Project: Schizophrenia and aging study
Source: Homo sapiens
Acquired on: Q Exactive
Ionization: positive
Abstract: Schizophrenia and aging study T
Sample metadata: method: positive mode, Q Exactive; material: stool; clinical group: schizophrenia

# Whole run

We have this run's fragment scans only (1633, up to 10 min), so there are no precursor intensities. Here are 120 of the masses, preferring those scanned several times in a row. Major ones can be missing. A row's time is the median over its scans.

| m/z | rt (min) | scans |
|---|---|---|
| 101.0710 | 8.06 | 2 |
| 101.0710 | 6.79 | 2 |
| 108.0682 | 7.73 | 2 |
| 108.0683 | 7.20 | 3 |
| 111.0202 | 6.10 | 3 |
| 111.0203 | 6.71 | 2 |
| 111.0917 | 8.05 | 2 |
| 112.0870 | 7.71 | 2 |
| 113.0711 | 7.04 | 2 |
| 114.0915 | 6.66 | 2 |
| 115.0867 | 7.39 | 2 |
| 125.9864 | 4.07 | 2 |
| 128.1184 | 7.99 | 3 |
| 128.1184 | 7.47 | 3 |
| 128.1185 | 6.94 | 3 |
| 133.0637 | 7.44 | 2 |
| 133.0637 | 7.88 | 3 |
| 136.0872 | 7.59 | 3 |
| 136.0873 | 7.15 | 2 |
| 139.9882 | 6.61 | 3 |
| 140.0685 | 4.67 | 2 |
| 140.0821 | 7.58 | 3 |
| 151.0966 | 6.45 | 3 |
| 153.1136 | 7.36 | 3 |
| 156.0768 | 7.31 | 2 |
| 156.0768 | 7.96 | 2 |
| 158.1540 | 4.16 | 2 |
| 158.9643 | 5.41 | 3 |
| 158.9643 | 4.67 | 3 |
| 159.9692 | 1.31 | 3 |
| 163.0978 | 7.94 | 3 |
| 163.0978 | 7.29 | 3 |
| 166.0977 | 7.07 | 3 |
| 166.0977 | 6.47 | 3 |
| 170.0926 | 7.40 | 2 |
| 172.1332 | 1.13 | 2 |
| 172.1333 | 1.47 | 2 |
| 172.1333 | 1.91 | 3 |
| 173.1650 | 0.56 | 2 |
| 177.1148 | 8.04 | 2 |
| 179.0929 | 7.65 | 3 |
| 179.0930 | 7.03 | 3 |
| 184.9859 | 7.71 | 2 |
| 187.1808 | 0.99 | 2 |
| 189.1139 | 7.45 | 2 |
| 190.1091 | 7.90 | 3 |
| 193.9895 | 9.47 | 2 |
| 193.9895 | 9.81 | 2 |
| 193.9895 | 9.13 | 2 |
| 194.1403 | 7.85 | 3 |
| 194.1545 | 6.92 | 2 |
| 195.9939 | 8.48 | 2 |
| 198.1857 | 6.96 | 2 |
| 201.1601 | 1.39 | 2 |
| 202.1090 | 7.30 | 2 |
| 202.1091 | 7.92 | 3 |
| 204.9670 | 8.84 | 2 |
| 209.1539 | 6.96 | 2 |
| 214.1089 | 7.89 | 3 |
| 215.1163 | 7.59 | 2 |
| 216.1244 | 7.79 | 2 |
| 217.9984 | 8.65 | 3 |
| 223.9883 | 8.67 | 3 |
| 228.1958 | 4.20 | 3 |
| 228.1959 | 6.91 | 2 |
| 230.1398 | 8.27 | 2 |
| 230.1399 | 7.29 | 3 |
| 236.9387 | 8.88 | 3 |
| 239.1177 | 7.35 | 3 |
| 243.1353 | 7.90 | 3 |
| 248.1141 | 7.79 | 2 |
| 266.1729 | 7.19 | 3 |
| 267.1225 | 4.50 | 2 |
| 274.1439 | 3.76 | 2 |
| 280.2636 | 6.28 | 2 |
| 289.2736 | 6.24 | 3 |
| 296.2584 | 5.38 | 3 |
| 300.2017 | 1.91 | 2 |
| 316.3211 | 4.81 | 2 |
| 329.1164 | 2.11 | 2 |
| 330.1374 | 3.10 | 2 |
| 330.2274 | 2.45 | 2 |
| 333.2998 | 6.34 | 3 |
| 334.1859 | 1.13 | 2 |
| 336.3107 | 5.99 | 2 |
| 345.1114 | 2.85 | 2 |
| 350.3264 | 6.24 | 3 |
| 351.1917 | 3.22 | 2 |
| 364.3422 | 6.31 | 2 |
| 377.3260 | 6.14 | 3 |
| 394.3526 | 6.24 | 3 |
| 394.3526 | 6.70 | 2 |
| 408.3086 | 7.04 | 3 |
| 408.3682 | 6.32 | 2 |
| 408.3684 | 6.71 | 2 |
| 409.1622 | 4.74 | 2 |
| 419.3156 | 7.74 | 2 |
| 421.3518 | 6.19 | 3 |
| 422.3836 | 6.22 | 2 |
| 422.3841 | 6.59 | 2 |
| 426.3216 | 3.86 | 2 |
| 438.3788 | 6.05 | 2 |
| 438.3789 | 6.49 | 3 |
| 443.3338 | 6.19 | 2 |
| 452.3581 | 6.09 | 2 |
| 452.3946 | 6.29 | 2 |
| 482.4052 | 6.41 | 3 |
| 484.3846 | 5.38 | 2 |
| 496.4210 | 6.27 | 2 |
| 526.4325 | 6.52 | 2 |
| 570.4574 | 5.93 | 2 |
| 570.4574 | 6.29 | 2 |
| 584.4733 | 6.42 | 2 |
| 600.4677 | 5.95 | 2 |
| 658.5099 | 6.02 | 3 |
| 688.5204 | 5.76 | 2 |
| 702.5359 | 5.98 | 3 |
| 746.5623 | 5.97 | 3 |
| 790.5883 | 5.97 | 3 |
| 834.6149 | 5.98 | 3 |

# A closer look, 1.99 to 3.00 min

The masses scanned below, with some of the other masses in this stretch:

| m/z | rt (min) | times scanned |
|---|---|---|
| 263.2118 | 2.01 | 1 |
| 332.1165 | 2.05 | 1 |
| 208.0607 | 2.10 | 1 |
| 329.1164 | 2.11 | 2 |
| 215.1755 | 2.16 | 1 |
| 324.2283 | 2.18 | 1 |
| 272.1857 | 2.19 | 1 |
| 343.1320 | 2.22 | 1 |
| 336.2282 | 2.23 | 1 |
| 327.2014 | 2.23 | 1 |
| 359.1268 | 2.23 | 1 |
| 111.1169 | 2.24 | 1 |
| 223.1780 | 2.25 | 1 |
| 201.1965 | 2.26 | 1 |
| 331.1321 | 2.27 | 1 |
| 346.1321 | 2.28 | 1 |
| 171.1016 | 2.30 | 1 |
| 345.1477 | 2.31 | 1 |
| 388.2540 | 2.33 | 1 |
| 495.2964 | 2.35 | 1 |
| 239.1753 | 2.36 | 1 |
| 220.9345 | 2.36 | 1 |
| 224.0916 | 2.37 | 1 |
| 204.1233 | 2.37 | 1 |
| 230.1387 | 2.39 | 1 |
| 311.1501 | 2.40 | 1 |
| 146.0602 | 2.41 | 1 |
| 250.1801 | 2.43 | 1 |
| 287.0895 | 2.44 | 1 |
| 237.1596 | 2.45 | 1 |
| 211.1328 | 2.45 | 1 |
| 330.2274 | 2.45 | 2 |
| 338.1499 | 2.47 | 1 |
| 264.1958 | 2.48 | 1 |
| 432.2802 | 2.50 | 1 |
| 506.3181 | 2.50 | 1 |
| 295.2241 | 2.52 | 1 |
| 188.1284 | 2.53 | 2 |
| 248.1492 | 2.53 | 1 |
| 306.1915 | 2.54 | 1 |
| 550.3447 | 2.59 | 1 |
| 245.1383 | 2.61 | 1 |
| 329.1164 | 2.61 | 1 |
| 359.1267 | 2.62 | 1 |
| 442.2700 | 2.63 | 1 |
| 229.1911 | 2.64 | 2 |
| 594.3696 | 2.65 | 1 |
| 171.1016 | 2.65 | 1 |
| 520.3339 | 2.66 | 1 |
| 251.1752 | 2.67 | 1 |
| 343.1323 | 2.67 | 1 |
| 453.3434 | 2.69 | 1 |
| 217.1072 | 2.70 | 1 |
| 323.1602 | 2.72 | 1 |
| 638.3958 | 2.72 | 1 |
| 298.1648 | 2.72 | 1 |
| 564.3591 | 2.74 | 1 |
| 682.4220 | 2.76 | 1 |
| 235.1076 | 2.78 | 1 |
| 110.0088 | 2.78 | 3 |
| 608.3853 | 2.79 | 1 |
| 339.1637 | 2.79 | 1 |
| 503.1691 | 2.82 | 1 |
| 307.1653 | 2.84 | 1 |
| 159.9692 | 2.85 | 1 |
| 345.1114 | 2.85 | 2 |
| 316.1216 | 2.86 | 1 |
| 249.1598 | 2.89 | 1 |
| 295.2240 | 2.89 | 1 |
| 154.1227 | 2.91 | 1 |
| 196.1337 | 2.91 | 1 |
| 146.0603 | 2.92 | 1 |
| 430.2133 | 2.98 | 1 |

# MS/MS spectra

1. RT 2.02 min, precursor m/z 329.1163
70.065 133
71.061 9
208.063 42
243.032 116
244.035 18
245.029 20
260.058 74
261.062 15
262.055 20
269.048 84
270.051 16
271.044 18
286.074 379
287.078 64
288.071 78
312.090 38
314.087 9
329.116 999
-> C17H18ClN4O+; most likely C17H17ClN4O as [M+H]+. No structure assigned.
Annotated peaks: m/z 70.065 C4H8N+; m/z 208.063 C10H11ClN3+ (loss of C7H7NO); m/z 243.032 C13H8ClN2O+ (loss of C4H10N2); m/z 260.058 C13H11ClN3O+ (loss of C4H7N); m/z 269.048 C15H10ClN2O+ (loss of C2H8N2); m/z 286.074 C15H13ClN3O+ (loss of C2H5N); m/z 312.090 C17H15ClN3O+ (loss of NH3); m/z 329.116 C17H18ClN4O+ (precursor)

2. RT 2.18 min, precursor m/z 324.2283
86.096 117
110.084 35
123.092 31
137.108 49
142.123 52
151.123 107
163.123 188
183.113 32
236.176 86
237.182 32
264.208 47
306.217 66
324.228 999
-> C17H30N3O3+; most likely C17H29N3O3 as [M+H]+. No structure assigned.
Annotated peaks: m/z 86.096 C5H12N+; m/z 123.092 C7H11N2+; m/z 137.108 C8H13N2+ (loss of C9H17NO3); m/z 142.123 C8H16NO+ (loss of C9H14N2O2); m/z 151.123 C9H15N2+ (loss of C8H15NO3); m/z 163.123 C10H15N2+ (loss of C7H15NO3); m/z 183.113 C9H15N2O2+ (loss of C8H15NO); m/z 236.176 C13H22N3O+ (loss of C4H8O2); m/z 264.208 C15H26N3O+ (loss of C2H4O2); m/z 306.217 C17H28N3O2+ (loss of H2O); m/z 324.228 C17H30N3O3+ (precursor)

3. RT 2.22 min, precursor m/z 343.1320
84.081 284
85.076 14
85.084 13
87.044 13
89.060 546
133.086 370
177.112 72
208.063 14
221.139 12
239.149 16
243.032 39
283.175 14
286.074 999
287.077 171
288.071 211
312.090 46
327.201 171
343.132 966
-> C18H20ClN4O+; most likely C18H19ClN4O as [M+H]+. No structure assigned.

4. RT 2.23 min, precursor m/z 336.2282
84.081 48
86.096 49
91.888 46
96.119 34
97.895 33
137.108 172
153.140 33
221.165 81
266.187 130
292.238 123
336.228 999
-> C18H30N3O3+; most likely C18H29N3O3 as [M+H]+. No structure assigned.
Annotated peaks: m/z 84.081 C5H10N+; m/z 86.096 C5H12N+; m/z 137.108 C8H13N2+ (loss of C10H17NO3); m/z 221.165 C13H21N2O+ (loss of C5H9NO2); m/z 266.187 C14H24N3O2+ (loss of C4H6O); m/z 292.238 C17H30N3O+ (loss of CO2); m/z 336.228 C18H30N3O3+ (precursor)

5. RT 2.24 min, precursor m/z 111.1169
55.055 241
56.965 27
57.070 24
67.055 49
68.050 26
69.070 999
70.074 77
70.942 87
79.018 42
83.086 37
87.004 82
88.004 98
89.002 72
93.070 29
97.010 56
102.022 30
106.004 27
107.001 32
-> Ion formula C8H15+; adduct and structure open.
Annotated peaks: m/z 55.055 C4H7+ (loss of C4H8); m/z 67.055 C5H7+ (loss of C3H8); m/z 69.070 C5H9+ (loss of C3H6)

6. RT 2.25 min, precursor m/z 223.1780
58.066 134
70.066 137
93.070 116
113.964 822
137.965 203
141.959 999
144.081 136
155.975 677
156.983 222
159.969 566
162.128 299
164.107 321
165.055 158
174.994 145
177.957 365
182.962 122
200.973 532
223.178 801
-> Ion formula C11H24N2NaO+; adduct and structure open. This ion alone may not settle the call. Much of the strong signal is not assigned to this ion.

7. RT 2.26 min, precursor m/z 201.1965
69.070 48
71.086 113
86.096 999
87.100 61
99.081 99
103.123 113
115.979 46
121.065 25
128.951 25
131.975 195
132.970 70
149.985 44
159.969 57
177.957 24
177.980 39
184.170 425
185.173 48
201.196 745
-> Tentatively N-(5-aminopentyl)hexanamide, CCCCCC(=O)NCCCCCN or a related isomer (C11H24N2O, [M+H]+). This structure is predicted, not taken from a compound database.
Annotated peaks: m/z 69.070 C5H9+ (loss of C6H16N2O); m/z 71.086 C5H11+ (loss of C6H14N2O); m/z 86.096 C5H12N+ (loss of C6H13NO); m/z 99.081 C6H11O+ (loss of C5H14N2); m/z 103.123 C5H15N2+ (loss of C6H10O); m/z 184.170 C11H22NO+ (loss of NH3); m/z 201.196 C11H25N2O+ (precursor)

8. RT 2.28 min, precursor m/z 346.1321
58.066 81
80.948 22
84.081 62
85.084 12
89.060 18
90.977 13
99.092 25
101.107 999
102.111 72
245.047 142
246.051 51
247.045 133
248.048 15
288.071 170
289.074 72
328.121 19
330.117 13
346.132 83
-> Fragments with one fitting formula: 101.107 C5H13N2+, 84.081 C5H10N+, 58.066 C3H8N+. Tentative formulas, best first: C18H21ClN3O2+, score 0.47. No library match.

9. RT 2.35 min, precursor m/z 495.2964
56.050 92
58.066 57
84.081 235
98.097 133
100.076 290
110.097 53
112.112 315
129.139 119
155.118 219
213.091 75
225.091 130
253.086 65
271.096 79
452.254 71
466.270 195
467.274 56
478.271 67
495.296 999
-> C28H39N4O4+; most likely C28H38N4O4 as [M+H]+. No structure assigned. Likely class: Macrolactams.
Structure candidates for C28H38N4O4 [M+H]+, most likely first: O=C1CC2NCCCNCCCCN(CCCN1)C(=O)CCc1ccc(O)c(c1)Oc1ccc2cc1 (in silico), p=0.17; O=C1CC2NCCCNCCCCN(CCCN1)C(=O)C(Cc1ccc(O)cc1)c1cc2ccc1O (in silico), p=0.03; other, p=0.80
Annotated peaks: m/z 56.050 C3H6N+; m/z 58.066 C3H8N+; m/z 84.081 C5H10N+; m/z 98.097 C6H12N+; m/z 100.076 C5H10NO+; m/z 110.097 C7H12N+; m/z 112.112 C7H14N+; m/z 129.139 C7H17N2+; m/z 155.118 C8H15N2O+; m/z 213.091 C14H13O2+; m/z 225.091 C15H13O2+; m/z 253.086 C16H13O3+; m/z 271.096 C16H15O4+; m/z 452.254 C26H34N3O4+ (loss of C2H5N); m/z 466.270 C27H36N3O4+ (loss of CH3N); m/z 478.271 C28H36N3O4+ (loss of NH3); m/z 495.296 C28H39N4O4+ (precursor)

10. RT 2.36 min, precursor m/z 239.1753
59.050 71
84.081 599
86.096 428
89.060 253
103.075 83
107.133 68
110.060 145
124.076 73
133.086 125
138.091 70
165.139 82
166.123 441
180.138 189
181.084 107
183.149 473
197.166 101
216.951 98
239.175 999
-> Tentative composition C13H23N2O2+.
Annotated peaks: m/z 59.050 C3H7O+ (loss of C10H16N2O); m/z 84.081 C5H10N+ (loss of C8H13NO2); m/z 86.096 C5H12N+ (loss of C8H11NO2); m/z 103.075 C5H11O2+ (loss of C8H12N2); m/z 110.060 C6H8NO+ (loss of C7H15NO); m/z 124.076 C7H10NO+ (loss of C6H13NO); m/z 138.091 C8H12NO+ (loss of C5H11NO); m/z 165.139 C10H17N2+ (loss of C3H6O2); m/z 166.123 C10H16NO+ (loss of C3H7NO); m/z 180.138 C11H18NO+ (loss of C2H5NO); m/z 183.149 C10H19N2O+ (loss of C3H4O); m/z 197.166 C11H21N2O+ (loss of C2H2O); m/z 239.175 C13H23N2O2+ (precursor)

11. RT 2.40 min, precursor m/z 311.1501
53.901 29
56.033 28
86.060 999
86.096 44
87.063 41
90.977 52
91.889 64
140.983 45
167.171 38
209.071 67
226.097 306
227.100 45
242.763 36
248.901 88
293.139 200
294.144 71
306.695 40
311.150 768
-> Losses from the precursor: H2O to 293.139. Tentative formulas, best first: C17H19N4O2+, score 0.88. If right, neutral C17H18N4O2, [M+H]+. Assuming C17H19N4O2+: peaks explained: 293.139 C17H17N4O+, 226.097 C13H12N3O+, 209.071 C13H9N2O+, 86.096 C5H12N+, 86.060 C4H8NO+. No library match.

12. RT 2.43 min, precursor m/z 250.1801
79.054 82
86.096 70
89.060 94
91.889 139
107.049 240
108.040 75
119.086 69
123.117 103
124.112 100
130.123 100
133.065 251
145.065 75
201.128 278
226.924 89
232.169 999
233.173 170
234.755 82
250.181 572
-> Likely N,O-Didesvenlafaxine, CNCC(c1ccc(O)cc1)C1(O)CCCCC1 (C15H23NO2, [M+H]+).
Structure candidates for C15H23NO2 [M+H]+, most likely first: N,O-Didesvenlafaxine, CNCC(c1ccc(O)cc1)C1(O)CCCCC1, p=0.77; CNCC1(C)CCCCC1(O)c1cccc(O)c1, p=0.04; other, p=0.19
Annotated peaks: m/z 79.054 C6H7+ (loss of C9H17NO2); m/z 86.096 C5H12N+ (loss of C10H12O2); m/z 107.049 C7H7O+ (loss of C8H17NO); m/z 119.086 C9H11+ (loss of C6H13NO2); m/z 123.117 C9H15+ (loss of C6H9NO2); m/z 124.112 C8H14N+ (loss of C7H10O2); m/z 130.123 C7H16NO+ (loss of C8H8O); m/z 133.065 C9H9O+ (loss of C6H15NO); m/z 201.128 C14H17O+; m/z 232.169 C15H22NO+ (loss of H2O); m/z 250.181 C15H24NO2+ (precursor)

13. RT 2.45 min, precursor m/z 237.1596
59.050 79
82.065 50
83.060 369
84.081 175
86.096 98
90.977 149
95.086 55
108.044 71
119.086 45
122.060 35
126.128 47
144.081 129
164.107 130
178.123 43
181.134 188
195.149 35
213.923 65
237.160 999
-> Ion formula C13H21N2O2+; adduct and structure open.
Annotated peaks: m/z 59.050 C3H7O+ (loss of C10H14N2O); m/z 82.065 C5H8N+ (loss of C8H13NO2); m/z 83.060 C4H7N2+ (loss of C9H14O2); m/z 84.081 C5H10N+ (loss of C8H11NO2); m/z 86.096 C5H12N+ (loss of C8H9NO2); m/z 95.086 C7H11+ (loss of C6H10N2O2); m/z 108.044 C6H6NO+ (loss of C7H15NO); m/z 119.086 C9H11+ (loss of C4H10N2O2); m/z 122.060 C7H8NO+ (loss of C6H13NO); m/z 126.128 C8H16N+ (loss of C5H5NO2); m/z 144.081 C10H10N+; m/z 164.107 C10H14NO+ (loss of C3H7NO); m/z 178.123 C11H16NO+ (loss of C2H5NO); m/z 181.134 C10H17N2O+ (loss of C3H4O); m/z 195.149 C11H19N2O+ (loss of C2H2O); m/z 237.160 C13H21N2O2+ (precursor)

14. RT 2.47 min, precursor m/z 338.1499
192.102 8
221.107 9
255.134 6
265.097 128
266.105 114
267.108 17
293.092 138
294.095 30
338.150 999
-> Likely Zolpidem carboxylic acid, Cc1ccc2nc(-c3ccc(C(=O)O)cc3)c(CC(=O)N(C)C)n2c1 (C19H19N3O3, [M+H]+). Likely class: Azoles.
Structure candidates for C19H19N3O3 [M+H]+, most likely first: Zolpidem carboxylic acid, Cc1ccc2nc(-c3ccc(C(=O)O)cc3)c(CC(=O)N(C)C)n2c1, p=0.86; Cc1ccc(-c2nc3ccc(C(=O)O)cn3c2CC(=O)N(C)C)cc1, p=0.09; other, p=0.05
Annotated peaks: m/z 192.102 C11H14NO2+ (loss of C8H6N2O); m/z 221.107 C15H13N2+ (loss of C4H7NO3); m/z 265.097 C16H13N2O2+ (piece *Cc1c(-c2ccc(C(=O)O)cc2)nc2ccc(C)cn12); m/z 266.105 C16H14N2O2+•; m/z 293.092 C17H13N2O3+ (loss of C2H7N); m/z 338.150 C19H20N3O3+ (precursor)

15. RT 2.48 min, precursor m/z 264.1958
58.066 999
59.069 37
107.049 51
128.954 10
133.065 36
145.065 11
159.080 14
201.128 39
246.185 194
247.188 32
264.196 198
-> C16H25NO2, seen as [M+H]+. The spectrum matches Desvenlafaxine, CN(C)CC(c1ccc(O)cc1)C1(O)CCCCC1 (MSI level 2).
Annotated peaks: m/z 58.066 C3H8N+ dimethyliminium; m/z 107.049 C7H7O+ (loss of C9H19NO); m/z 133.065 C9H9O+ (loss of C7H17NO); m/z 145.065 C10H9O+; m/z 201.128 C14H17O+; m/z 246.185 C16H24NO+ (loss of H2O); m/z 264.196 C16H26NO2+ (precursor)

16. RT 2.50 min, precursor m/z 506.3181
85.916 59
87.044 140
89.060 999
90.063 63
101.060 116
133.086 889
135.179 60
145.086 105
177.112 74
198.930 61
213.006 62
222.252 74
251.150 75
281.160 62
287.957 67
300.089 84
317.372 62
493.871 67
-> C21H48NO12+; most likely C21H44O12 as [M+NH4]+. No structure assigned. A better scan would help confirm this.
Structure candidates for C21H44O12 [M+NH4]+, most likely first: OCCOCCOCCOCCOCCOCC(O)COCCOCCOCCOCCO (in silico), p=0.05; OCCOCCOCCOCCOCCOCCOCC(O)COCCOCCOCCO (in silico), p=0.05; other, p=0.90
Annotated peaks: m/z 87.044 C4H7O2+; m/z 89.060 C4H9O2+; m/z 101.060 C5H9O2+; m/z 133.086 C6H13O3+; m/z 145.086 C7H13O3+; m/z 177.112 C8H17O4+; m/z 251.150 C11H23O6+

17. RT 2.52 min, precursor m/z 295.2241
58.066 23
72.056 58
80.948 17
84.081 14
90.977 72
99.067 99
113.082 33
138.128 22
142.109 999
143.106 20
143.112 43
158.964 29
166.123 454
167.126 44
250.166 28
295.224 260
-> Fragments with one fitting formula: 142.109 C5H12N5+, 99.067 C3H7N4+, 72.056 C2H6N3+. Tentative formulas, best first: C14H27N6O+, score 0.49. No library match.

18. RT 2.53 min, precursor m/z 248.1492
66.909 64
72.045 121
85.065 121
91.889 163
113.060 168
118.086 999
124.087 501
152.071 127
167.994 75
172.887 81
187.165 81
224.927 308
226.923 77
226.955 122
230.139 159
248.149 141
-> C11H22NO5+; most likely C11H21NO5 as [M+H]+. No structure assigned.
Structure candidates for C11H21NO5 [M+H]+, most likely first: CCOC(=O)CCNC(=O)C(O)C(C)(C)CO, p=0.41; other, p=0.59
Annotated peaks: m/z 72.045 C3H6NO+ (loss of C8H16O4); m/z 85.065 C5H9O+ (loss of C6H13NO4); m/z 113.060 C6H9O2+ (loss of C5H13NO3); m/z 118.086 C5H12NO2+ (loss of C6H10O3); m/z 152.071 C8H10NO2+; m/z 230.139 C11H20NO4+ (loss of H2O); m/z 248.149 C11H22NO5+ (precursor)

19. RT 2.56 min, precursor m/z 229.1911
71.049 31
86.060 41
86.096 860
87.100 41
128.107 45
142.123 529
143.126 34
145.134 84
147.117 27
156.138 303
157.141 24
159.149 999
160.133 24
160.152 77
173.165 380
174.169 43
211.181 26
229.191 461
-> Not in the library, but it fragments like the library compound (CCC(=O)NCCCCCNC(C)=O) offset by +28.0313 = +C2H4. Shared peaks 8, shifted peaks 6. That gives C12H24N2O2 ([M+H]+). Treat the relationship as a lead only.
Annotated peaks: m/z 86.060 C4H8NO+ (loss of C8H17NO); m/z 86.096 C5H12N+ (loss of C7H13NO2); m/z 128.107 C7H14NO+ (loss of C5H11NO); m/z 142.123 C8H16NO+ (loss of C4H9NO); m/z 145.134 C7H17N2O+ (loss of C5H8O); m/z 156.138 C9H18NO+ (loss of C3H7NO); m/z 159.149 C8H19N2O+ (loss of C4H6O); m/z 173.165 C9H21N2O+ (loss of C3H4O); m/z 211.181 C12H23N2O+ (loss of H2O); m/z 229.191 C12H25N2O2+ (precursor)

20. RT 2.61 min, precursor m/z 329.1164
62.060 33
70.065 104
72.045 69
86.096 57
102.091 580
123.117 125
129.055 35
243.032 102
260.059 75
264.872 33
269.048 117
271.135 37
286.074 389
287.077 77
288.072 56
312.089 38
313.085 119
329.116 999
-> C17H18ClN4O+; most likely C17H17ClN4O as [M+H]+. No structure assigned.
Annotated peaks: m/z 62.060 C2H8NO+; m/z 70.065 C4H8N+; m/z 72.045 C3H6NO+; m/z 86.096 C5H12N+; m/z 102.091 C5H12NO+; m/z 123.117 C9H15+; m/z 243.032 C13H8ClN2O+ (loss of C4H10N2); m/z 260.059 C13H11ClN3O+ (loss of C4H7N); m/z 269.048 C15H10ClN2O+ (loss of C2H8N2); m/z 286.074 C15H13ClN3O+ (loss of C2H5N); m/z 312.089 C17H15ClN3O+ (loss of NH3); m/z 313.085 C16H14ClN4O+ (loss of CH4); m/z 329.116 C17H18ClN4O+ (precursor)

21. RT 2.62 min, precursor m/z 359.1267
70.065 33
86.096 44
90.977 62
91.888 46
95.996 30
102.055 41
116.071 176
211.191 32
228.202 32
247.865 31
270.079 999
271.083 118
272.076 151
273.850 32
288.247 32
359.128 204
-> C18H20ClN4O2+; most likely C18H19ClN4O2 as [M+H]+. No structure assigned. A better scan would help confirm this.
Annotated peaks: m/z 86.096 C5H12N+; m/z 102.055 C4H8NO2+; m/z 116.071 C5H10NO2+; m/z 270.079 C15H13ClN3+ (loss of C3H7NO2); m/z 359.128 C18H20ClN4O2+ (precursor)

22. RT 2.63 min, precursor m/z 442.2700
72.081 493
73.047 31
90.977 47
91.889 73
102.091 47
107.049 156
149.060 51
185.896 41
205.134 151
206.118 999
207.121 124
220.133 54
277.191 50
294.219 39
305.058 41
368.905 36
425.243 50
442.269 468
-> C25H36N3O4+; most likely C25H35N3O4 as [M+H]+. No structure assigned. Likely class: Phenols.
Structure candidates for C25H35N3O4 [M+H]+, most likely first: NCCCCN(CCCNC(=O)CCc1ccc(O)cc1)C(=O)CCc1ccc(O)cc1 (in silico), p=0.17; O=C(CCc1ccc(O)cc1)NCCCCNCCCNC(=O)CCc1ccc(O)cc1 (in silico), p=0.03; other, p=0.80
Annotated peaks: m/z 72.081 C4H10N+; m/z 102.091 C5H12NO+; m/z 107.049 C7H7O+; m/z 149.060 C9H9O2+; m/z 205.134 C12H17N2O+; m/z 206.118 C12H16NO2+; m/z 220.133 C13H18NO2+; m/z 277.191 C16H25N2O2+ (loss of C9H11NO2); m/z 425.243 C25H33N2O4+ (loss of NH3); m/z 442.269 C25H36N3O4+ (precursor)

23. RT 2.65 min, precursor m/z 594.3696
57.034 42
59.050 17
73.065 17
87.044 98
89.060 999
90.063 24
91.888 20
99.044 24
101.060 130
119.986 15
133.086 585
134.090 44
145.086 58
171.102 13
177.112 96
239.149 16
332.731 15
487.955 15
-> C25H56NO14+; most likely C25H52O14 as [M+NH4]+. No structure assigned. Likely class: Glycerolipids.
Structure candidates for C25H52O14 [M+NH4]+, most likely first: OCCOCCOCCOCCOCCOCCOCC(O)COCCOCCOCCOCCOCCO (in silico), p=0.07; OCCOCCOCCOCCOCCOCCOCCOCCOCCOCCOCCOCC(O)CO (in silico), p=0.05; COC(O)COCCOCCOCCOCCOCCOCCOCCOCCOCCOCCOCCO, p=0.04; OCCOCCOCCOCCOCCOCCOCCOCC(O)COCCOCCOCCOCCO (in silico), p=0.03; other, p=0.81
Annotated peaks: m/z 57.034 C3H5O+; m/z 87.044 C4H7O2+; m/z 89.060 C4H9O2+; m/z 101.060 C5H9O2+; m/z 133.086 C6H13O3+; m/z 145.086 C7H13O3+; m/z 177.112 C8H17O4+

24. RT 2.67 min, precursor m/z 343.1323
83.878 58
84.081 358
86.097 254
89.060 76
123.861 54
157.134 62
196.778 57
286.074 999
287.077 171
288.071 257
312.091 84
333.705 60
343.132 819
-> C18H20ClN4O+; most likely C18H19ClN4O as [M+H]+. No structure assigned.
Annotated peaks: m/z 84.081 C5H10N+; m/z 86.097 C5H12N+; m/z 286.074 C15H13ClN3O+ (loss of C3H7N); m/z 312.091 C17H15ClN3O+ (loss of CH5N); m/z 343.132 C18H20ClN4O+ (precursor)

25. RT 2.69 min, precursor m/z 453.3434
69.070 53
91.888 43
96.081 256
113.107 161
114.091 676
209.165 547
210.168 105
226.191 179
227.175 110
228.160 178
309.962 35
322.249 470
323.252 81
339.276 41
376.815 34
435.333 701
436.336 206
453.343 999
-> Ion formula C24H45N4O4+; adduct and structure open.
Annotated peaks: m/z 69.070 C5H9+; m/z 96.081 C6H10N+; m/z 113.107 C6H13N2+; m/z 114.091 C6H12NO+; m/z 209.165 C12H21N2O+; m/z 226.191 C12H24N3O+; m/z 227.175 C12H23N2O2+; m/z 228.160 C12H22NO3+; m/z 322.249 C18H32N3O2+ (loss of C6H13NO2); m/z 339.276 C18H35N4O2+ (loss of C6H10O2); m/z 435.333 C24H43N4O3+ (loss of H2O); m/z 453.343 C24H45N4O4+ (precursor)

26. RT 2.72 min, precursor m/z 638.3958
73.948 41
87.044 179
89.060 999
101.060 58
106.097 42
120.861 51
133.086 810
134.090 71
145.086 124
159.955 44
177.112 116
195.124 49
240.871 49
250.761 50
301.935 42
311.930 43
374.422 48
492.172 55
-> C27H60NO15+; most likely C27H56O15 as [M+NH4]+. No structure assigned. Likely class: Glycerolipids.
Structure candidates for C27H56O15 [M+NH4]+, most likely first: OCCOCCOCCOCCOCCOCCOCCOCCOCCOCCOCCOCOCCOCCO, p=0.11; OCCOCCOCCOCCOCCOCCOCC(O)COCCOCCOCCOCCOCCOCCO (in silico), p=0.10; other, p=0.79
Annotated peaks: m/z 87.044 C4H7O2+; m/z 89.060 C4H9O2+; m/z 101.060 C5H9O2+; m/z 133.086 C6H13O3+; m/z 145.086 C7H13O3+; m/z 177.112 C8H17O4+; m/z 195.124 C8H19O5+

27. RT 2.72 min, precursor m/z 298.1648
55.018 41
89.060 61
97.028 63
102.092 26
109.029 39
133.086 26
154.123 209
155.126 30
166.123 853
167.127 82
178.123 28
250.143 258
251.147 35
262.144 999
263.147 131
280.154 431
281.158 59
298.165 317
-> Ion formula C15H24NO5+; adduct and structure open.
Annotated peaks: m/z 55.018 C3H3O+; m/z 89.060 C4H9O2+; m/z 97.028 C5H5O2+; m/z 154.123 C9H16NO+ (loss of C6H8O4); m/z 166.123 C10H16NO+ (loss of C5H8O4); m/z 250.143 C14H20NO3+ (loss of CH4O2); m/z 262.144 C15H20NO3+ (loss of 2 H2O); m/z 280.154 C15H22NO4+ (loss of H2O); m/z 298.165 C15H24NO5+ (precursor)

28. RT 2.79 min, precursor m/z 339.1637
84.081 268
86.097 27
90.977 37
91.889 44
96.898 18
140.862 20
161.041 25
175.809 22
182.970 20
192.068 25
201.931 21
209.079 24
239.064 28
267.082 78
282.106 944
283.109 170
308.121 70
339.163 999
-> C19H23N4S+; most likely C19H22N4S as [M+H]+. No structure assigned. Likely class: Benzodiazepines.
Structure candidates for C19H22N4S [M+H]+, most likely first: CSc1ccc2c(c1)N=C(N1CCN(C)CC1)c1ccccc1N2, p=0.20; CSc1ccc2c(c1)C(N1CCN(C)CC1)=Nc1ccccc1N2 (in silico), p=0.12; other, p=0.68
Annotated peaks: m/z 84.081 C5H10N+; m/z 282.106 C16H16N3S+ (loss of C3H7N); m/z 308.121 C18H18N3S+ (loss of CH5N); m/z 339.163 C19H23N4S+ (precursor)

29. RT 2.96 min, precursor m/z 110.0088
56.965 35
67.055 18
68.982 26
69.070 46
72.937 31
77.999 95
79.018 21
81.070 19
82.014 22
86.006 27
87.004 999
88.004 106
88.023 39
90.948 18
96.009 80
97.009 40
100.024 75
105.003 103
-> Likely magnesium adduct ion: MgC3H4NO2+.

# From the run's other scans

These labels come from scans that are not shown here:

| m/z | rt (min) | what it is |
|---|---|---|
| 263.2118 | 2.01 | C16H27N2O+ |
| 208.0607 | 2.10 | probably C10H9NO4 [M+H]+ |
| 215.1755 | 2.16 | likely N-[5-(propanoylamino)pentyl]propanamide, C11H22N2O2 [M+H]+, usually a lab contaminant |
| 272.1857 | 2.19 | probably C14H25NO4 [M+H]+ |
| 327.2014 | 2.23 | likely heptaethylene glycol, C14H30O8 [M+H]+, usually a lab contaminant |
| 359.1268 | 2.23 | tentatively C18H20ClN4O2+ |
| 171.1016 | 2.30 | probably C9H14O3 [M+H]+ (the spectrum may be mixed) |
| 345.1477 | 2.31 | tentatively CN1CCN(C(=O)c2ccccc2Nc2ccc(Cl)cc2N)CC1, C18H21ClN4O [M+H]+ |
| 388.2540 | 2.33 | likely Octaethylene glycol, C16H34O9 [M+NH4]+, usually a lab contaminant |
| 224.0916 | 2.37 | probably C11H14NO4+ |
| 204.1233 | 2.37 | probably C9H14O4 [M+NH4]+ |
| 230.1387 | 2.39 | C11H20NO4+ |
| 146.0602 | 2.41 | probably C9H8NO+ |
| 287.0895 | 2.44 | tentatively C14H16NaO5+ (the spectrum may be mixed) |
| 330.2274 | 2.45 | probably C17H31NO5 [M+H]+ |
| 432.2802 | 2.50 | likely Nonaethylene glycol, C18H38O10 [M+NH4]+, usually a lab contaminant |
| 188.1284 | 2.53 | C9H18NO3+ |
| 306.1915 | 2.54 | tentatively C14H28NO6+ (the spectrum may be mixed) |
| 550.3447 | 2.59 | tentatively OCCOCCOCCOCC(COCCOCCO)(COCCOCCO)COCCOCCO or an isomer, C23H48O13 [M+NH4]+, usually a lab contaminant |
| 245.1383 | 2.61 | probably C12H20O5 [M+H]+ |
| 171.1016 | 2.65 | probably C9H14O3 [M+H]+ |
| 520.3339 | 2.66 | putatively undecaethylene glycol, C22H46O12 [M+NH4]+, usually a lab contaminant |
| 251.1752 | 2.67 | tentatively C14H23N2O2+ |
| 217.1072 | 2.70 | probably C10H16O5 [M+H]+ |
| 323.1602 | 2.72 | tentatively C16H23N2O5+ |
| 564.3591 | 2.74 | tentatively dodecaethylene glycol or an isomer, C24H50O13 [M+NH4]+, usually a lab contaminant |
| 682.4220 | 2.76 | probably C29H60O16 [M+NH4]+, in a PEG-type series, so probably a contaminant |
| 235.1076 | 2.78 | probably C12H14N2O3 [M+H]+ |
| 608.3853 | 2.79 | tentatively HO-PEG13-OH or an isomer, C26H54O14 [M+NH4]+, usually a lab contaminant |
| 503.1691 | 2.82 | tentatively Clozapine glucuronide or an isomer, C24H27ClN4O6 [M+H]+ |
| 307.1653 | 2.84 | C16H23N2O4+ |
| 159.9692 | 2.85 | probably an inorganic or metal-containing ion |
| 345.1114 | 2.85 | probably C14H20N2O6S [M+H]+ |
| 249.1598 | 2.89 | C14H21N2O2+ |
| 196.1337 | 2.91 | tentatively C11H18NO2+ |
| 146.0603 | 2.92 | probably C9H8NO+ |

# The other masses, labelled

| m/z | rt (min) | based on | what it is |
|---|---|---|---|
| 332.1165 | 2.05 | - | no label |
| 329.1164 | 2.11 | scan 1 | probably C17H17ClN4O [M+H]+ |
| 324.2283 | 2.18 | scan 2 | probably C17H29N3O3 [M+H]+ |
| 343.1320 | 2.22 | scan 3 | probably C18H19ClN4O [M+H]+ |
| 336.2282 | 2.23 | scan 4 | probably C18H29N3O3 [M+H]+ |
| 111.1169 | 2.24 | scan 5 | C8H15+ |
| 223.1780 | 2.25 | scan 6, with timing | probably [M+Na]+ of the molecule that gives 201.1965 (tentatively N-(5-aminopentyl)hexanamide or an isomer) |
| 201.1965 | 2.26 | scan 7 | tentatively N-(5-aminopentyl)hexanamide or an isomer, C11H24N2O [M+H]+ |
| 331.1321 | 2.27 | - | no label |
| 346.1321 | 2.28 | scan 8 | no label |
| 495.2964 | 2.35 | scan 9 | probably C28H38N4O4 [M+H]+ |
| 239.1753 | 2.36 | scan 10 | tentatively C13H23N2O2+ |
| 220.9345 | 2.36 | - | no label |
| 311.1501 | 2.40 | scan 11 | no label |
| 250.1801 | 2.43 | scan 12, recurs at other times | likely N,O-Didesvenlafaxine, C15H23NO2 [M+H]+ (perhaps background, or a peak's tail) |
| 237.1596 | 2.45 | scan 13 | C13H21N2O2+ |
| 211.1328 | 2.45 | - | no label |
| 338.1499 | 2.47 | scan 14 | likely Zolpidem carboxylic acid, C19H19N3O3 [M+H]+ |
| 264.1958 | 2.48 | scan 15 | putatively Desvenlafaxine, C16H25NO2 [M+H]+ |
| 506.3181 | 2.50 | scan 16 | probably C21H44O12 [M+NH4]+, in a PEG-type series, so probably a contaminant |
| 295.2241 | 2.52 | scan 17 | no label |
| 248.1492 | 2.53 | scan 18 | probably C11H21NO5 [M+H]+ |
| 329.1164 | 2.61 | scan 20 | probably C17H17ClN4O [M+H]+ |
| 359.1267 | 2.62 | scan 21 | probably C18H19ClN4O2 [M+H]+ |
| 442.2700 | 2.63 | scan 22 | probably C25H35N3O4 [M+H]+ |
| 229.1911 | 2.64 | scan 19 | probably C12H24N2O2 [M+H]+ |
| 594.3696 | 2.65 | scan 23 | probably C25H52O14 [M+NH4]+, in a PEG-type series, so probably a contaminant |
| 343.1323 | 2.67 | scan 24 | probably C18H19ClN4O [M+H]+ |
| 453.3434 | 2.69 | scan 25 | C24H45N4O4+ |
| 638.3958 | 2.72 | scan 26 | probably C27H56O15 [M+NH4]+, in a PEG-type series, so probably a contaminant |
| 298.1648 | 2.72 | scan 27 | C15H24NO5+ |
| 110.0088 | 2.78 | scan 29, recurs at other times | probably a magnesium adduct ion (perhaps background, or a peak's tail) |
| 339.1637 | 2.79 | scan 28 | probably C19H22N4S [M+H]+ |
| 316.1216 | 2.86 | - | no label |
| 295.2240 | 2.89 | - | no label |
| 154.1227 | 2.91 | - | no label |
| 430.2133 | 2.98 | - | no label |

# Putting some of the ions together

- At 2.26 min, 2 masses probably come from one molecule, tentatively N-(5-aminopentyl)hexanamide or an isomer (C11H24N2O): 201.1965 [M+H]+ and 223.1780 [M+Na]+.